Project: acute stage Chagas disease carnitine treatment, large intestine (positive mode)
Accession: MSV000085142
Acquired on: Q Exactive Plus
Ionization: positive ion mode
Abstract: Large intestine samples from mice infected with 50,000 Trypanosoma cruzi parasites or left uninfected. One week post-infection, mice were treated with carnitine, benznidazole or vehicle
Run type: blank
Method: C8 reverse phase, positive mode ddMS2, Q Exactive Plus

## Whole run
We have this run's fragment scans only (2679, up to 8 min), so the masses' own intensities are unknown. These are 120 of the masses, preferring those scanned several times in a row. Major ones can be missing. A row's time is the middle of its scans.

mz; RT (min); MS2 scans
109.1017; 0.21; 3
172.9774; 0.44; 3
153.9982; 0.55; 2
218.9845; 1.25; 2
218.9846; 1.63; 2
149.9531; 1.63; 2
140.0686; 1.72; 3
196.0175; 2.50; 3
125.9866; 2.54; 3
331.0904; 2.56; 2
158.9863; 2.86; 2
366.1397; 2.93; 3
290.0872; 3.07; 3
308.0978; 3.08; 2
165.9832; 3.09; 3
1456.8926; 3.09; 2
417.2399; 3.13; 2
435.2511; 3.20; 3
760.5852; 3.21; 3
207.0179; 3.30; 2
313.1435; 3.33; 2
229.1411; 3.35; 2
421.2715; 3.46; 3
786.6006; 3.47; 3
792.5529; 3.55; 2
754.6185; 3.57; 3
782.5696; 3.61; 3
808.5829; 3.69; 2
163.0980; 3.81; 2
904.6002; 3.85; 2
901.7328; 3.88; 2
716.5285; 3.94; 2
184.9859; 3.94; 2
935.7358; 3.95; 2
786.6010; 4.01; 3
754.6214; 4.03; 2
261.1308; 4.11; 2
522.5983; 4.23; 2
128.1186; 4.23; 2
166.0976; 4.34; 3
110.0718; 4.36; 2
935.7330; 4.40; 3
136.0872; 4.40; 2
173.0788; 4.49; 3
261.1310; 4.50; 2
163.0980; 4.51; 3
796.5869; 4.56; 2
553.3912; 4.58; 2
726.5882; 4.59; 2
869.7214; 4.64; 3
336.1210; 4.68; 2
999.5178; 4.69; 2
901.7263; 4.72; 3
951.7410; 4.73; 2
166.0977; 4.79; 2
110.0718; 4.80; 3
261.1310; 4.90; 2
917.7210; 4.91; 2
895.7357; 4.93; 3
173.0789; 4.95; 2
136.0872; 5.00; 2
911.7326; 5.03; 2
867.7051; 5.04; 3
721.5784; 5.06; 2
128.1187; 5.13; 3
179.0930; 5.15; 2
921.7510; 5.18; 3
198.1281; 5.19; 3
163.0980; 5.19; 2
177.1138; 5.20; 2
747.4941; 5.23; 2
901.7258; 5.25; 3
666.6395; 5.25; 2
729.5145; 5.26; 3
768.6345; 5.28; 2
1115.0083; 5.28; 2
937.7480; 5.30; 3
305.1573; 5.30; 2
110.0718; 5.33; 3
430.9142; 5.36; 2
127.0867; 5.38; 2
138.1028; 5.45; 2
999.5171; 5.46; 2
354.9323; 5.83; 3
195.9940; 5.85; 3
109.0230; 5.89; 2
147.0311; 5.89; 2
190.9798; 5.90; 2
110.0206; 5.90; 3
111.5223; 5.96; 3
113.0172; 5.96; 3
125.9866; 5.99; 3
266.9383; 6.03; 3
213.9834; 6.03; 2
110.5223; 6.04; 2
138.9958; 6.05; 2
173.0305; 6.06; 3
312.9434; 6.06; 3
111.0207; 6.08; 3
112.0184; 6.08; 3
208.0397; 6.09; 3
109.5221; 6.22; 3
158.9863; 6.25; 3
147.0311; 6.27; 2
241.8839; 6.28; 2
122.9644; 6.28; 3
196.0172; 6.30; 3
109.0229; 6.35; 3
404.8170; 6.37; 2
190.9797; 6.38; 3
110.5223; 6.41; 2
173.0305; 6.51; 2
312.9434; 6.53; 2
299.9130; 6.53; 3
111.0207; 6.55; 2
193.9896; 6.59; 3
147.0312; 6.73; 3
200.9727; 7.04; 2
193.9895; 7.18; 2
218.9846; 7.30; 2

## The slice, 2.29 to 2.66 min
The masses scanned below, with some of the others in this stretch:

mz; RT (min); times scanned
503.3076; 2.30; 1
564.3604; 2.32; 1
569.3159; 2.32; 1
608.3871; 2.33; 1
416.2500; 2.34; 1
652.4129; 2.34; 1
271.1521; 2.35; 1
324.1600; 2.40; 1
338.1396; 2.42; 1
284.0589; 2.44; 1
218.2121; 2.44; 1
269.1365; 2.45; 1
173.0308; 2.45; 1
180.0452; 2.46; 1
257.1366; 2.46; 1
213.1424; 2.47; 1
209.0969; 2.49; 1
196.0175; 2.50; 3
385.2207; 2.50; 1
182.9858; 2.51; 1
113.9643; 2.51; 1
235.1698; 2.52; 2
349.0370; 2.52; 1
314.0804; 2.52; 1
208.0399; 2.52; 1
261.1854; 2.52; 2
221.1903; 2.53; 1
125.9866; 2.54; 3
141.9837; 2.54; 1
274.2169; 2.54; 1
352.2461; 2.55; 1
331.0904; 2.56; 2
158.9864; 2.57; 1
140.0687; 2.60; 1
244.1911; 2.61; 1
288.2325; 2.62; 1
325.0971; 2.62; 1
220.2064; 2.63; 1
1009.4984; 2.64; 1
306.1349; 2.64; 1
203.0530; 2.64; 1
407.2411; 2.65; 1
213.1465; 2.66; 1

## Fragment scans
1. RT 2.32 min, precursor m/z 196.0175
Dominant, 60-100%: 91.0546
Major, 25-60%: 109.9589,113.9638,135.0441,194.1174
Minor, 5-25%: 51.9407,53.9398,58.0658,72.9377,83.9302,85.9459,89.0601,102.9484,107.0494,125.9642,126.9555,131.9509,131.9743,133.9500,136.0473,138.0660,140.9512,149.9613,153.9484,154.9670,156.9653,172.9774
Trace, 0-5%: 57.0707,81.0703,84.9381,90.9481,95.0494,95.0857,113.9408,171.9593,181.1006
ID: Reads as inorganic or metal-containing ion. (p = 0.80)

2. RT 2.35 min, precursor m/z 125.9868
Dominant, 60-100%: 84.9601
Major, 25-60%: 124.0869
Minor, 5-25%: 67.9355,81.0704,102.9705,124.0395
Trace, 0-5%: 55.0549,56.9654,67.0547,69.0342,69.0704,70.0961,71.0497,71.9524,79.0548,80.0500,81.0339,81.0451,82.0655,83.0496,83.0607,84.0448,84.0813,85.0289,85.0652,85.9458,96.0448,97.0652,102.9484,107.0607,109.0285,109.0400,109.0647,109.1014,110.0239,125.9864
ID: No annotation.

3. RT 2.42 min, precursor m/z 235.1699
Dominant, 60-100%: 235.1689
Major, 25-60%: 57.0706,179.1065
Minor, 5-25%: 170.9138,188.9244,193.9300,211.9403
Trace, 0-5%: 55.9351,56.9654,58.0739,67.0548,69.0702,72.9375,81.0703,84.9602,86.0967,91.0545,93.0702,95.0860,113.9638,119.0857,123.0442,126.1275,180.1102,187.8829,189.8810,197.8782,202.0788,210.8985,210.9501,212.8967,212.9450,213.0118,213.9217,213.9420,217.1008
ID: Best ion formula, uncertain: C15H23O2+. (p = 0.76).
Structure candidates for C15H22O2 [M+H]+, most likely first: 3,5-Ditert-butyl-4-hydroxybenzaldehyde, CC(C)(C)c1cc(C=O)cc(C(C)(C)C)c1O, p=0.13; 3,5-Di-tert-butylsalicylaldehyde, CC(C)(C)c1cc(C=O)c(O)c(C(C)(C)C)c1, p=0.13; 3,5-Di-tert-butylbenzoic acid, CC(C)(C)c1cc(C(=O)O)cc(C(C)(C)C)c1, p=0.09; something else, p=0.65
Peaks: 57.0706 C4H9+; 69.0702 C5H9+; 81.0703 C6H9+; 91.0545 C7H7+; 123.0442 C7H7O2+; 179.1065 C11H15O2+ loss of C4H8; 235.1689 C15H23O2+ precursor

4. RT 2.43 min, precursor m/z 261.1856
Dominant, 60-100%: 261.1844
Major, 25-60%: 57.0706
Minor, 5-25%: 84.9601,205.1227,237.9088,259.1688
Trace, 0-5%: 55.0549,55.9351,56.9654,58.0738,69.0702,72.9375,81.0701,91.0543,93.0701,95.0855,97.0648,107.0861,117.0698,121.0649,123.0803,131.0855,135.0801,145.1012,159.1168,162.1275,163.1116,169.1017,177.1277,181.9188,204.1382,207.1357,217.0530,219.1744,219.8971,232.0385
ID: Likely formula C17H24O2 ([M+H]+, ion C17H25O2+). (p = 0.93).
Peaks: 55.0549 C4H7+; 57.0706 C4H9+; 121.0649 C8H9O+; 135.0801 C9H11O+; 145.1012 C11H13+; 159.1168 C12H15+; 163.1116 C11H15O+ loss of C6H10O; 205.1227 C13H17O2+ loss of C4H8; 219.1744 C15H23O+ loss of C2H2O; 261.1844 C17H25O2+ precursor

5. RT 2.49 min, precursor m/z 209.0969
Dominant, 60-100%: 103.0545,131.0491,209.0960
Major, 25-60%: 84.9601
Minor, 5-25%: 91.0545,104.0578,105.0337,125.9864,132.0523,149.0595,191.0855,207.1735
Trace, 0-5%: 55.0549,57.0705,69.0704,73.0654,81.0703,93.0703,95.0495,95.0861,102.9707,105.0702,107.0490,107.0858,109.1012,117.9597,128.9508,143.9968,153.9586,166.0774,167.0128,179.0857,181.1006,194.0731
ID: Likely formula C15H12O ([M+H]+, ion C15H13O+). (p = 0.92).
Structure candidates for C15H12O [M+H]+, most likely first: Chalcone, O=C(C=Cc1ccccc1)c1ccccc1, p=0.24; O=C1CC(c2ccccc2)c2ccccc21, p=0.17; 3,3-diphenylprop-1-en-1-one, O=C=CC(c1ccccc1)c1ccccc1, p=0.05; something else, p=0.54
Peaks: 91.0545 C7H7+; 103.0545 C8H7+; 105.0337 C7H5O+; 131.0491 C9H7O+ loss of C6H6; 191.0855 C15H11+ loss of H2O; 209.0960 C15H13O+ precursor

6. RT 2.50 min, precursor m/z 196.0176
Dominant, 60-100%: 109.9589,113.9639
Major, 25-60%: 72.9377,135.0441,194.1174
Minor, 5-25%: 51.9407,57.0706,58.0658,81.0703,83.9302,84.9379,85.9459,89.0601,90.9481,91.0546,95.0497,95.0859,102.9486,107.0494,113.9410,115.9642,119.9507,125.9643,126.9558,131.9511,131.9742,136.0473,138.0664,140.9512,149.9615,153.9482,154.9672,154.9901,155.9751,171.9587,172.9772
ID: Reads as inorganic or metal-containing ion. (p = 0.80)

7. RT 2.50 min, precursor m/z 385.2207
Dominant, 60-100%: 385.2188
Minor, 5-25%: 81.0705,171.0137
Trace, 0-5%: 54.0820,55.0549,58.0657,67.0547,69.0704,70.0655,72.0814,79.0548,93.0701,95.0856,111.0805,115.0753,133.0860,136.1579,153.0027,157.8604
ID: Fragments with one fitting formula: 133.0860 C6H13O3+, 115.0753 C6H11O2+, 111.0805 C7H11O+, 95.0856 C7H11+, 93.0701 C7H9+, 81.0705 C6H9+, 79.0548 C6H7+, 72.0814 C4H10N+, 70.0655 C4H8N+, 69.0704 C5H9+, 67.0547 C5H7+, 58.0657 C3H8N+, 55.0549 C4H7+. Often a marker: 133.0860 (polyethylene glycol unit), 70.0655 (proline immonium); isomers are possible.

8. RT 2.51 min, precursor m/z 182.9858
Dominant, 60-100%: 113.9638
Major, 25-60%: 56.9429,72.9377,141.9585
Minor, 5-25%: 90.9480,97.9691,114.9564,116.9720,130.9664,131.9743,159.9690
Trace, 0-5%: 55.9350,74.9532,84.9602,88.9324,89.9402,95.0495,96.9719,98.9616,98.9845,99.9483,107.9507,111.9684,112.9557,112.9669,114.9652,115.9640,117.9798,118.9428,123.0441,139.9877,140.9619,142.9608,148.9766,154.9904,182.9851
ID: Reads as inorganic or metal-containing ion. (p = 0.80)

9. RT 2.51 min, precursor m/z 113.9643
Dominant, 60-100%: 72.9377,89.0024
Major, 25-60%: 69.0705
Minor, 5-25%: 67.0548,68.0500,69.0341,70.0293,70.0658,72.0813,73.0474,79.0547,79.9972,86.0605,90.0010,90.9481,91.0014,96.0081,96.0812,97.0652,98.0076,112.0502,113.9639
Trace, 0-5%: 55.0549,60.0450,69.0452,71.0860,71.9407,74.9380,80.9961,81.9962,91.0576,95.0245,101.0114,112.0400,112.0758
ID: Reads as inorganic or metal-containing ion. A better scan would help confirm this. (p = 0.75)

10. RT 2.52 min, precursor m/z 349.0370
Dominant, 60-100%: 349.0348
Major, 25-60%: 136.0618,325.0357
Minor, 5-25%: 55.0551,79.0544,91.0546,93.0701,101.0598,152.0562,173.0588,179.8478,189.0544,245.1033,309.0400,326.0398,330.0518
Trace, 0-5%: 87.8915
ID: Fragments with one fitting formula: 136.0618 C5H6N5+, 101.0598 C5H9O2+, 93.0701 C7H9+, 91.0546 C7H7+, 79.0544 C6H7+. Often a marker: 136.0618 (protonated adenine), 91.0546 (benzyl or tropylium); isomers are possible.

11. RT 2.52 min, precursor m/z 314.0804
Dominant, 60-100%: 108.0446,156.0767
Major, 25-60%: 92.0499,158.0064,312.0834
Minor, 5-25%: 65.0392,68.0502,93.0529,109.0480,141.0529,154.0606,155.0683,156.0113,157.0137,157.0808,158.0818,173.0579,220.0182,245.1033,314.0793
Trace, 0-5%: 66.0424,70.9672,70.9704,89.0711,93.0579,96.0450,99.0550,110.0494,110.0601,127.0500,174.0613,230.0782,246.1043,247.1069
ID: Fragments with one fitting formula: 157.0137 C6H5O5+, 156.0767 C6H10N3O2+, 108.0446 C6H6NO+, 92.0499 C6H6N+, 68.0502 C4H6N+, 65.0392 C5H5+. Tentative formulas, best first: C12H16N3O5S+ 0.46.

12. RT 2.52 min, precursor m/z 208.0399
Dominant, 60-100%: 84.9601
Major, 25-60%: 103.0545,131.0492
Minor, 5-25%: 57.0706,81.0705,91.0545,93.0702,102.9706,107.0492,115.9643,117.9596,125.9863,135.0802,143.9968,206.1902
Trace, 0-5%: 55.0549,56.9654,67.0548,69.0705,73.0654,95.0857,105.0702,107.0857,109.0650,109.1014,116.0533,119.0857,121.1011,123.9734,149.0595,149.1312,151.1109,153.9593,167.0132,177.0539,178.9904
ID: Fragments with one fitting formula: 57.0706 C4H9+.

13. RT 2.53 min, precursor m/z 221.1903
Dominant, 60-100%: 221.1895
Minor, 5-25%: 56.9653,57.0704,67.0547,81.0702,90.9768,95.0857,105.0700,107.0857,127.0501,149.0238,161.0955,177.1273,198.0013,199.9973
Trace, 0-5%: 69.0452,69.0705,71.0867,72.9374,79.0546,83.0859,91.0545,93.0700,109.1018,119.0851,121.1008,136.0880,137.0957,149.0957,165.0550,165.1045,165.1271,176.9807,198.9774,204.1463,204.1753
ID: Composition C15H25O+; not identified further.

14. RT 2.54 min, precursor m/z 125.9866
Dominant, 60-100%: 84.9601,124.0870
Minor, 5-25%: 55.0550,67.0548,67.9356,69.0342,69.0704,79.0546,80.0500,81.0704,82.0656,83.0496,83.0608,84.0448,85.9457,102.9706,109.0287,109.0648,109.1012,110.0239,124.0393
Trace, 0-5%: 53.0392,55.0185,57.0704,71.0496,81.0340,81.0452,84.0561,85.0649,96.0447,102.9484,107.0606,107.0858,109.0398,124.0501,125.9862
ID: Unknown.

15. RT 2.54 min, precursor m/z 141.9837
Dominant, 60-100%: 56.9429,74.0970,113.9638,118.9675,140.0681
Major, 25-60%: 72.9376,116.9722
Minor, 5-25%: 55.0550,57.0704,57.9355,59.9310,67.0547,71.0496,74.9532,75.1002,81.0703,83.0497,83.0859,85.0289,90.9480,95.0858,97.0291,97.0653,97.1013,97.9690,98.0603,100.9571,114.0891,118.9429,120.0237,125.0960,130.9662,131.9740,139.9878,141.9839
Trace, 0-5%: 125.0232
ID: Reads as inorganic or metal-containing ion. (p = 0.80)

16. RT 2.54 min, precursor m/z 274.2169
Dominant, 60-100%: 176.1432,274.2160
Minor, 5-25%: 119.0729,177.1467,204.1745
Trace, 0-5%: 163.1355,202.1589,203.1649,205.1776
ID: Likely formula C18H27NO ([M+H]+, ion C18H28NO+). (p = 0.71).
Peaks: 176.1432 C12H18N+ loss of C6H10O; 204.1745 C14H22N+ loss of C4H6O; 274.2160 C18H28NO+ precursor

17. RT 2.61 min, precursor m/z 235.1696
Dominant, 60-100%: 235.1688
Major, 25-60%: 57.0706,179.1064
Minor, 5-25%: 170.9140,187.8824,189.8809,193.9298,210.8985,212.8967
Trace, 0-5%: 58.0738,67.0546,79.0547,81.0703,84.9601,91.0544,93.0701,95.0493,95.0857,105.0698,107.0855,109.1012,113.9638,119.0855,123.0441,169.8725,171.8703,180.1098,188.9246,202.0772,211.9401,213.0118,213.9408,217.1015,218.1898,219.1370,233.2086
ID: Likely formula C15H22O2 ([M+H]+, ion C15H23O2+). (p = 0.94).
Structure candidates for C15H22O2 [M+H]+, most likely first: 3,5-Ditert-butyl-4-hydroxybenzaldehyde, CC(C)(C)c1cc(C=O)cc(C(C)(C)C)c1O, p=0.09; 3,5-Di-tert-butylsalicylaldehyde, CC(C)(C)c1cc(C=O)c(O)c(C(C)(C)C)c1, p=0.09; 3,5-Di-tert-butylbenzoic acid, CC(C)(C)c1cc(C(=O)O)cc(C(C)(C)C)c1, p=0.04; something else, p=0.78
Peaks: 57.0706 C4H9+; 81.0703 C6H9+; 91.0544 C7H7+; 95.0857 C7H11+; 105.0698 C8H9+; 119.0855 C9H11+; 123.0441 C7H7O2+; 179.1064 C11H15O2+ loss of C4H8; 235.1688 C15H23O2+ precursor

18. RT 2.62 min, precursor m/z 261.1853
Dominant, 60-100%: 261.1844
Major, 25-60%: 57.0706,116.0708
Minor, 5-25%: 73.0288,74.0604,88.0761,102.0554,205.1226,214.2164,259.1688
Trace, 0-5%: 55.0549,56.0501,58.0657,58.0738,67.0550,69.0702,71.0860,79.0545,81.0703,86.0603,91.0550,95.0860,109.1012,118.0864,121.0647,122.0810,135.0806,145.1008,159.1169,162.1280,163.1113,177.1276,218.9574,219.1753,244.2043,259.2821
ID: Composition C17H25O2+; not identified further.

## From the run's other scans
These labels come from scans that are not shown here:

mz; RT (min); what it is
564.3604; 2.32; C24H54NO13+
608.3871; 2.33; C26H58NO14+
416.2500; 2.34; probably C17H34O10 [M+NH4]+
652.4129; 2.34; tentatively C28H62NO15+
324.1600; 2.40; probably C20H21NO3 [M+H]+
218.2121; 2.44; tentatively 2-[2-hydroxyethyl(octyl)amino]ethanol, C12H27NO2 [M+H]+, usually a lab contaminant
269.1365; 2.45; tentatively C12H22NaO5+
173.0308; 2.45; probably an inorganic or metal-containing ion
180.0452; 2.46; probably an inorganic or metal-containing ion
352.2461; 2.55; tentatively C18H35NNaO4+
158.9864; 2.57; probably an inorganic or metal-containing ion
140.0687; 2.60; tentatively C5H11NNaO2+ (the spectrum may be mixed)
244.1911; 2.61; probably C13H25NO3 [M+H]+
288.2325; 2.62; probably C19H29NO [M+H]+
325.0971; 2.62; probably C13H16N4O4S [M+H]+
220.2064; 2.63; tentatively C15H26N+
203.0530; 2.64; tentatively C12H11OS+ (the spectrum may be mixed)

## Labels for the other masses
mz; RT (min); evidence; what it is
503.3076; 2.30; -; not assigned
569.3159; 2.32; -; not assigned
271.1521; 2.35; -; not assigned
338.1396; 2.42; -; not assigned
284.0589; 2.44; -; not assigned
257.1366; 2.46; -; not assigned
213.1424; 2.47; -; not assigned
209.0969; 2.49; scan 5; probably C15H12O [M+H]+
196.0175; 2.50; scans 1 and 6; probably an inorganic or metal-containing ion
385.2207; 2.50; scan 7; not assigned
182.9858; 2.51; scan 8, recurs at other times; probably an inorganic or metal-containing ion (perhaps background, or a peak's tail)
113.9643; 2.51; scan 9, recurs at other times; probably an inorganic or metal-containing ion (perhaps background, or a peak's tail)
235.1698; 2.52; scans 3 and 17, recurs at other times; probably C15H22O2 [M+H]+ (perhaps background, or a peak's tail)
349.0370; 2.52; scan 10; not assigned
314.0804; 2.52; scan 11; not assigned
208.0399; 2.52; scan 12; not assigned
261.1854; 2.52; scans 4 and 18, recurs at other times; probably C17H24O2 [M+H]+ (perhaps background, or a peak's tail)
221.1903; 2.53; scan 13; probably C15H25O+
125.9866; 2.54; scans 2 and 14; not assigned
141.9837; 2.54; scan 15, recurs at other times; probably an inorganic or metal-containing ion (perhaps background, or a peak's tail)
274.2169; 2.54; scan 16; probably C18H27NO [M+H]+
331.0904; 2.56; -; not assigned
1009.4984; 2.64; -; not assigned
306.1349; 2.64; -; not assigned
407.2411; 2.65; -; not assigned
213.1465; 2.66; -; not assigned